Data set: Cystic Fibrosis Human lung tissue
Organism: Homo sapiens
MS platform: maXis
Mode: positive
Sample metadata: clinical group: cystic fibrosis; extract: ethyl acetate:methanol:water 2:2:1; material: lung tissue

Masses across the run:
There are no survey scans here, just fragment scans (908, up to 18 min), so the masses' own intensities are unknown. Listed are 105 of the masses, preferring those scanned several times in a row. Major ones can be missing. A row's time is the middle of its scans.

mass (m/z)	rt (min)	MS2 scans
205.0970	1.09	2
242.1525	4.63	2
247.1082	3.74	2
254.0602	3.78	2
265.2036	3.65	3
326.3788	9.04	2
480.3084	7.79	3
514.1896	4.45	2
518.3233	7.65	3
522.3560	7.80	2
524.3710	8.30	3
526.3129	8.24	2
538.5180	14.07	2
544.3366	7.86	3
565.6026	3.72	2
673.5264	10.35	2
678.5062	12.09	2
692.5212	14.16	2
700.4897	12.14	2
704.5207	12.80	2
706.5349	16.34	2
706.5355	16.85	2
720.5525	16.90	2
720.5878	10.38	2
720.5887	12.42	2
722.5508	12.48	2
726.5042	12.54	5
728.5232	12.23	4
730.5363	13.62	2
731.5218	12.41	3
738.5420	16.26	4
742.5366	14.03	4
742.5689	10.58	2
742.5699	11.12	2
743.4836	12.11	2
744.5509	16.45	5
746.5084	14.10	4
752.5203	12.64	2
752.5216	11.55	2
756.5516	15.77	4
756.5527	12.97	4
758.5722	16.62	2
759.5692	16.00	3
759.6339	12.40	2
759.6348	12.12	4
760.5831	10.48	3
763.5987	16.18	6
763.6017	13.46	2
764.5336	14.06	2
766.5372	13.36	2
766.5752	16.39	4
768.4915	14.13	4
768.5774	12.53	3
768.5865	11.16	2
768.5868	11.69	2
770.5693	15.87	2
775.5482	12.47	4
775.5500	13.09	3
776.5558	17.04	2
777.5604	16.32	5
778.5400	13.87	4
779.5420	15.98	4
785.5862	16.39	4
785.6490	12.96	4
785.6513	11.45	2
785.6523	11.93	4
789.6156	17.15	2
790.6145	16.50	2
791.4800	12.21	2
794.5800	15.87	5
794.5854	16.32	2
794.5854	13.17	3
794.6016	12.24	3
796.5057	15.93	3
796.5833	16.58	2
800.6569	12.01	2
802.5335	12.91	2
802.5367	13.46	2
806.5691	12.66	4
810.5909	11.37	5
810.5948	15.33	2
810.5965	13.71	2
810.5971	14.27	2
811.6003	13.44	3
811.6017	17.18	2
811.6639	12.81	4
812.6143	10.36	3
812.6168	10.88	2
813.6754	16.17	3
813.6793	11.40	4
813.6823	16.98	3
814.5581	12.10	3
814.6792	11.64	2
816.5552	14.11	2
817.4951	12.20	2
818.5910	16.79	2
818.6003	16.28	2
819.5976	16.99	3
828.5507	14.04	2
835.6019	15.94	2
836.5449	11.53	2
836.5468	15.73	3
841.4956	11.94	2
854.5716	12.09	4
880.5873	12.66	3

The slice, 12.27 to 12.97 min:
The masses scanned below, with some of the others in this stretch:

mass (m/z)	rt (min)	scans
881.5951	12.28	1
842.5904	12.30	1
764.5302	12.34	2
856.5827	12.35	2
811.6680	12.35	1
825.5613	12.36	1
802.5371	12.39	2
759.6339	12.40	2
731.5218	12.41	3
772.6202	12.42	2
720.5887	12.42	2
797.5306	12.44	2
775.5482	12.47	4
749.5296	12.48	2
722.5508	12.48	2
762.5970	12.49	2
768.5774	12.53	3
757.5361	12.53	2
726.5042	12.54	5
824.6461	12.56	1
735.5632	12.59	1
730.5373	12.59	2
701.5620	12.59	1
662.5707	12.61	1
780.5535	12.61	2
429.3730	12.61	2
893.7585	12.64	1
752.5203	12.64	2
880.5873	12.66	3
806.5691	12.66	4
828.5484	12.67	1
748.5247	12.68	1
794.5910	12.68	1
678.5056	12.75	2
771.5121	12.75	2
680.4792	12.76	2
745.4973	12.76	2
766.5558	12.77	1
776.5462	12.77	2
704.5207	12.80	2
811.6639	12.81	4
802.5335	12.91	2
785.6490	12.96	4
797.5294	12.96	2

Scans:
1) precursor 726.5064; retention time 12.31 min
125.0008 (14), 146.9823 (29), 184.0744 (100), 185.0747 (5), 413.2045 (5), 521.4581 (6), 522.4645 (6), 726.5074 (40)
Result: Ion formula C38H74NNaO8P+; adduct and structure open. Confidence 0.91. Likely class: Glycerophospholipids. This scan alone may not settle the call.
Peak formulas, by exact mass:
- 726.5074 C38H74NNaO8P+ (precursor)
- 521.4581 C33H61O4+
- 413.2045 C19H35NaO6P+

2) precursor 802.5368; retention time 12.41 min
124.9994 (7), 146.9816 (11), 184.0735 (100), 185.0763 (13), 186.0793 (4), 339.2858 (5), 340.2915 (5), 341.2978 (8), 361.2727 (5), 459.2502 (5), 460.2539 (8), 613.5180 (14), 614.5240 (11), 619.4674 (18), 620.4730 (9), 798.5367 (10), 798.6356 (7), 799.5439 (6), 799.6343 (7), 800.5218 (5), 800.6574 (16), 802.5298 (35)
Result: Lipid PC 38:8 (C46H76NO8P, [M+H]+); chains and positions are not fixed. Confidence 1.00.
Peak formulas, by exact mass:
- 802.5298 C46H77NO8P+ (precursor)
- 613.5180 C40H69O4+
- 459.2502 C23H40O7P+
- 361.2727 C23H37O3+

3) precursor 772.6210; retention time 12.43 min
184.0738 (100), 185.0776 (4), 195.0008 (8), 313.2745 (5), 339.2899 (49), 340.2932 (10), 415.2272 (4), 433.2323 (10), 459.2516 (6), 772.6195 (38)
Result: Lipid: PC O-36:2 (C44H86NO7P, [M+H]+).
Peak formulas, by exact mass:
- 772.6195 C44H87NO7P+ (precursor)
- 433.2323 C21H38O7P+
- 339.2899 C21H39O3+
- 313.2745 C19H37O3+

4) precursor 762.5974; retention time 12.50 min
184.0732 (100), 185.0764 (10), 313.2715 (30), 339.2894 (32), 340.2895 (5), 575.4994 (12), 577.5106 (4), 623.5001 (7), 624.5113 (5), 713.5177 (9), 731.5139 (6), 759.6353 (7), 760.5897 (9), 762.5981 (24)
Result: Ion C42H85NO8P+, likely [M+H]+ of C42H84NO8P; structure open. Confidence 0.93. Likely class: Glycerophospholipids.
Peak formulas, by exact mass:
- 762.5981 C42H85NO8P+ (precursor)
- 623.5001 C34H72O7P+
- 339.2894 C21H39O3+
- 313.2715 C19H37O3+

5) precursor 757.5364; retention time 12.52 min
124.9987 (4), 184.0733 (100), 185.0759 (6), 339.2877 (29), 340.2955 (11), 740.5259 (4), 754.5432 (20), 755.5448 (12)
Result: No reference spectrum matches. Candidate ion formulas, none certain: C44H73N2O8+ 0.49.

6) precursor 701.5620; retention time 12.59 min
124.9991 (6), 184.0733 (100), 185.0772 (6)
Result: Lipid: SM 34:2;O2 (C39H77N2O6P, [M+H]+). Sum composition; the individual chains are not resolved.

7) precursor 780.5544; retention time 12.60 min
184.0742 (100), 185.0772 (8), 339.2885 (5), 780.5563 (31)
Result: Fragments are those of a phosphatidylcholine. Mass fits PC 36:5, C44H78NO8P, as [M+H]+.
Peak formulas, by exact mass:
- 780.5563 C44H79NO8P+ (precursor)
- 339.2885 C21H39O3+

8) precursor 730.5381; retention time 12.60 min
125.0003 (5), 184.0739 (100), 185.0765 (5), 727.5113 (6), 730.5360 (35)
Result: Ion C40H77NO8P+, likely [M+H]+ of C40H76NO8P; structure open. Confidence 0.93.

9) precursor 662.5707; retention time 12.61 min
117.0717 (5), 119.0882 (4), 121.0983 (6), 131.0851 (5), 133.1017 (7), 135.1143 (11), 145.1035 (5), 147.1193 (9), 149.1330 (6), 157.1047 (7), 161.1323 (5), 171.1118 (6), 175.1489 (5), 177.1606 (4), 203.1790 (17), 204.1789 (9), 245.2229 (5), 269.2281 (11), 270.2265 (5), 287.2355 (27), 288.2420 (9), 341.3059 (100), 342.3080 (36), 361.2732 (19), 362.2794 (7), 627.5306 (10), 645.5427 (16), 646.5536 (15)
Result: Fragments are those of a diacylglycerol. Mass fits DG 18:0_20:4, C41H72O5, as [M+NH4]+.
Peak formulas, by exact mass:
- 646.5536 C41H74O5+•
- 645.5427 C41H73O5+ loss of NH3
- 627.5306 C41H71O4+ loss of H2O + NH3
- 361.2732 C23H37O3+
- 341.3059 C21H41O3+
- 287.2355 C20H31O+
- 203.1790 C15H23+
- 175.1489 C13H19+
- 161.1323 C12H17+
- 149.1330 C11H17+
- 133.1017 C10H13+
- 131.0851 C10H11+

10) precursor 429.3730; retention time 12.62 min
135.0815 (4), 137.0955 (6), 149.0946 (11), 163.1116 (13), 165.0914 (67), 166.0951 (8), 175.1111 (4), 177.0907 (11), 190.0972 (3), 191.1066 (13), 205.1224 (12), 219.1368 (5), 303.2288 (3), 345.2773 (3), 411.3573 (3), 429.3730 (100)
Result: Ion formula C29H49O2+; adduct and structure open. Confidence 0.98. Likely class: Prenol lipids.
Candidates for C29H48O2 [M+H]+, with the chance of each:
- Cc1c(C)c2c(c(C)c1O)CCC(C)(C=CCC(C)CCCC(C)CCCC(C)C)O2 (26%)
- not listed (74%)
Peak formulas, by exact mass:
- 429.3730 C29H49O2+ (precursor)
- 345.2773 C23H37O2+ loss of C6H12
- 219.1368 C14H19O2+
- 205.1224 C13H17O2+
- 191.1066 C12H15O2+
- 177.0907 C11H13O2+
- 175.1111 C12H15O+
- 165.0914 C10H13O2+
- 163.1116 C11H15O+
- 137.0955 C9H13O+

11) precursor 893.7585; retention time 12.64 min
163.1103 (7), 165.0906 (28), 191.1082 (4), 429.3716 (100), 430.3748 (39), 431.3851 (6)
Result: Ion formula C58H101O6+; adduct and structure open. Confidence 0.97.
Peak formulas, by exact mass:
- 431.3851 C29H51O2+
- 429.3716 C29H49O2+
- 165.0906 C10H13O2+

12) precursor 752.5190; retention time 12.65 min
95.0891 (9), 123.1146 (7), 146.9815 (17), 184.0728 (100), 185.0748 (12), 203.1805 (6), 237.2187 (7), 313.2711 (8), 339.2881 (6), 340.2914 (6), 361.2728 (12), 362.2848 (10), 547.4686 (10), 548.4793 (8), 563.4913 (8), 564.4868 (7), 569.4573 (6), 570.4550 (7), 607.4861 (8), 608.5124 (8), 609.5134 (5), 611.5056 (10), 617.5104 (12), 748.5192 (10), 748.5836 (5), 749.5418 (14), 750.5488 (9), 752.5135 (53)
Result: Elutes with scan 8, and together they fit one molecule, C40H76NO8P, as [M+H]+ there and [M+Na]+ here. The ion is then C40H76NNaO8P+.
Peak formulas, by exact mass:
- 752.5135 C40H76NNaO8P+ (precursor)
- 362.2848 C26H36N+
- 313.2711 C19H37O3+
- 237.2187 C14H30NaO+
- 203.1805 C15H23+

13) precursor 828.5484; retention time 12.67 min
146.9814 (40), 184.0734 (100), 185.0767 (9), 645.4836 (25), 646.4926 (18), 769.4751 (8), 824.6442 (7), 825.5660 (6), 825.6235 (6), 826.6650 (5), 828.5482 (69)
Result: Best ion formula, uncertain: C46H80NNaO8P+. Confidence 0.89. Likely class: Glycerophospholipids.
Peak formulas, by exact mass:
- 828.5482 C46H80NNaO8P+ (precursor)
- 769.4751 C43H71NaO8P+ loss of C3H9N

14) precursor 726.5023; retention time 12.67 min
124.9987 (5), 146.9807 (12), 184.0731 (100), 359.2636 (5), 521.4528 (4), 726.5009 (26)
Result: Likely the lipid PC 32:4 (C40H72NO8P, [M+H]+). Confidence 0.73.
Peak formulas, by exact mass:
- 726.5009 C40H73NO8P+ (precursor)
- 521.4528 C33H61O4+

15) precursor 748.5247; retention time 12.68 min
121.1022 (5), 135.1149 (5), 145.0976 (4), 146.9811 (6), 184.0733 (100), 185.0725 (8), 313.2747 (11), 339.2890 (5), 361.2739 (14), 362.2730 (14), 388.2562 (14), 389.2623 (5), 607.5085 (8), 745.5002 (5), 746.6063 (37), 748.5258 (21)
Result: Best ion formula, uncertain: C43H75NO7P+. Confidence 0.86. Likely class: Glycerophospholipids.
Peak formulas, by exact mass:
- 748.5258 C43H75NO7P+ (precursor)
- 607.5085 C41H67O3+
- 361.2739 C23H37O3+
- 339.2890 C21H39O3+
- 313.2747 C19H37O3+
- 121.1022 C9H13+

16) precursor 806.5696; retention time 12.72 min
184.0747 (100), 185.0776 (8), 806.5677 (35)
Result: Ion C46H81NO8P+, likely [M+H]+ of C46H80NO8P; structure open. Confidence 0.94.

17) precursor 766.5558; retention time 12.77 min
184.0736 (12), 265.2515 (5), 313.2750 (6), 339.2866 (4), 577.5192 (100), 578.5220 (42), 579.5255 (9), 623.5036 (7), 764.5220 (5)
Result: Lipid: PG 34:1 (C40H77O10P, [M+NH4]+).
Peak formulas, by exact mass:
- 577.5192 C37H69O4+
- 339.2866 C21H39O3+
- 313.2750 C19H37O3+
- 265.2515 C18H33O+

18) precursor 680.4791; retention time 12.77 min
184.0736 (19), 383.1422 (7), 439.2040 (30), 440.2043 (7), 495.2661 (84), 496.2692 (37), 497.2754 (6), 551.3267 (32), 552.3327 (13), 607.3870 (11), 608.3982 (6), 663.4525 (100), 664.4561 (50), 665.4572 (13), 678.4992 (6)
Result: [M+NH4]+ of C42H63O4P, probably Tris(2,4-di-tert-butylphenyl)phosphate, CC(C)(C)c1ccc(OP(=O)(Oc2ccc(C(C)(C)C)cc2C(C)(C)C)Oc2ccc(C(C)(C)C)cc2C(C)(C)C)c(C(C)(C)C)c1. Confidence 0.78.
Candidates for C42H63O4P [M+NH4]+, with the chance of each:
- Tris(2,4-di-tert-butylphenyl)phosphate, CC(C)(C)c1ccc(OP(=O)(Oc2ccc(C(C)(C)C)cc2C(C)(C)C)Oc2ccc(C(C)(C)C)cc2C(C)(C)C)c(C(C)(C)C)c1 (78%)
- not listed (22%)
Peak formulas, by exact mass:
- 663.4525 C42H64O4P+ loss of NH3
- 607.3870 C38H56O4P+ loss of C4H11N
- 551.3267 C34H48O4P+
- 495.2661 C30H40O4P+
- 439.2040 C26H32O4P+
- 383.1422 C22H24O4P+

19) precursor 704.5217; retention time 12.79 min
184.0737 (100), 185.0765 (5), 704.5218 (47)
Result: PC 30:1, C38H74NO8P, [M+H]+; phosphatidylcholine by its class-specific fragments.

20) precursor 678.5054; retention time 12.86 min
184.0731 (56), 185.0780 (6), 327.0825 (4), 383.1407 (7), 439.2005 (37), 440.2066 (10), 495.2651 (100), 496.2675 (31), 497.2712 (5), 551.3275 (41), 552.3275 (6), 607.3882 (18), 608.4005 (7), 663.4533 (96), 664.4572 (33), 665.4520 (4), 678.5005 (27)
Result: PC 28:0, C36H72NO8P, [M+H]+; phosphatidylcholine by its class-specific fragments.

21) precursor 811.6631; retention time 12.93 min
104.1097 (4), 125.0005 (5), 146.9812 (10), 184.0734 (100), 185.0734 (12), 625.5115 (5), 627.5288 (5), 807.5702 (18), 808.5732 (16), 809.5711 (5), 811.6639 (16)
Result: Ion C47H92N2O6P+, likely [M+H]+ of C47H91N2O6P; structure open. Confidence 0.95. Likely class: Sphingolipids.

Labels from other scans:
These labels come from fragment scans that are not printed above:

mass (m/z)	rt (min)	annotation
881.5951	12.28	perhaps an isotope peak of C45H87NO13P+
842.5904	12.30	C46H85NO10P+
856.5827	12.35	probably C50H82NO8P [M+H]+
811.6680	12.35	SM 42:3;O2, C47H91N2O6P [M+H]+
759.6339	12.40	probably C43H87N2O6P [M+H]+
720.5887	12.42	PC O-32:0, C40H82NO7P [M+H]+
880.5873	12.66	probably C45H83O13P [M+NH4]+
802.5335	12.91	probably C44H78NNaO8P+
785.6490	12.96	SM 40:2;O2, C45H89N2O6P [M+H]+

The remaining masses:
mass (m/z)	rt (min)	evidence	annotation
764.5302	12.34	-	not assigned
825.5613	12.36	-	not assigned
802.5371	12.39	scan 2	PC 38:8, C46H76NO8P [M+H]+
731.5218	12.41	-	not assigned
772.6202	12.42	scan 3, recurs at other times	PC O-36:2, C44H86NO7P [M+H]+ (perhaps background, or a peak's tail)
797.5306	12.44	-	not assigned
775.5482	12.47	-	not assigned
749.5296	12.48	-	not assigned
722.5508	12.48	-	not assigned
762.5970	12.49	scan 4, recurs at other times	probably C42H84NO8P [M+H]+ (perhaps background, or a peak's tail)
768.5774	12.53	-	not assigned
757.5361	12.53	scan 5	not assigned
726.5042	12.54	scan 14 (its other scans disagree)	likely PC 32:4, C40H72NO8P [M+H]+
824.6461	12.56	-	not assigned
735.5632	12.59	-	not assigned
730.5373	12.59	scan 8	probably C40H76NO8P [M+H]+
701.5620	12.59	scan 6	SM 34:2;O2, C39H77N2O6P [M+H]+
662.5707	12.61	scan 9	DG 18:0_20:4, C41H72O5 [M+NH4]+
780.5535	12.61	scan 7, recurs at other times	PC 36:5, C44H78NO8P [M+H]+ (perhaps background, or a peak's tail)
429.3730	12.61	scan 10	C29H49O2+
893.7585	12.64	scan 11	C58H101O6+
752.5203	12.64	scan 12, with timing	probably [M+Na]+ of the molecule that gives 730.5373 (C40H76NO8P)
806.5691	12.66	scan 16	probably C46H80NO8P [M+H]+
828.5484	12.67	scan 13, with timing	probably [M+Na]+ of the molecule that gives 806.5691 (C46H80NO8P)
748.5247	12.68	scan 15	tentatively C43H75NO7P+
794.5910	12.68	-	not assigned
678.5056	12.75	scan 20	PC 28:0, C36H72NO8P [M+H]+
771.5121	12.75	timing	probably [M+Na]+ of the molecule that gives 766.5558 (PG 34:1 or its isomer BMP)
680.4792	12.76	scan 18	likely Tris(2,4-di-tert-butylphenyl)phosphate, C42H63O4P [M+NH4]+, usually a lab contaminant
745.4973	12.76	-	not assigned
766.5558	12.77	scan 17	PG 34:1 or its isomer BMP, C40H77O10P [M+NH4]+
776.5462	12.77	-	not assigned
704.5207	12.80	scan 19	PC 30:1, C38H74NO8P [M+H]+
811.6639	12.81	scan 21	probably C47H91N2O6P [M+H]+
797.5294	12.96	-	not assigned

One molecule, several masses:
- At 12.59 min, 2 masses probably come from one molecule, C40H76NO8P: 730.5373 [M+H]+ and 752.5203 [M+Na]+.
- At 12.66 min, 2 masses probably come from one molecule, C46H80NO8P: 806.5691 [M+H]+ and 828.5484 [M+Na]+.
- At 12.77 min, 2 masses probably come from one molecule, PG 34:1 or its isomer BMP (C40H77O10P): 766.5558 [M+NH4]+ and 771.5121 [M+Na]+.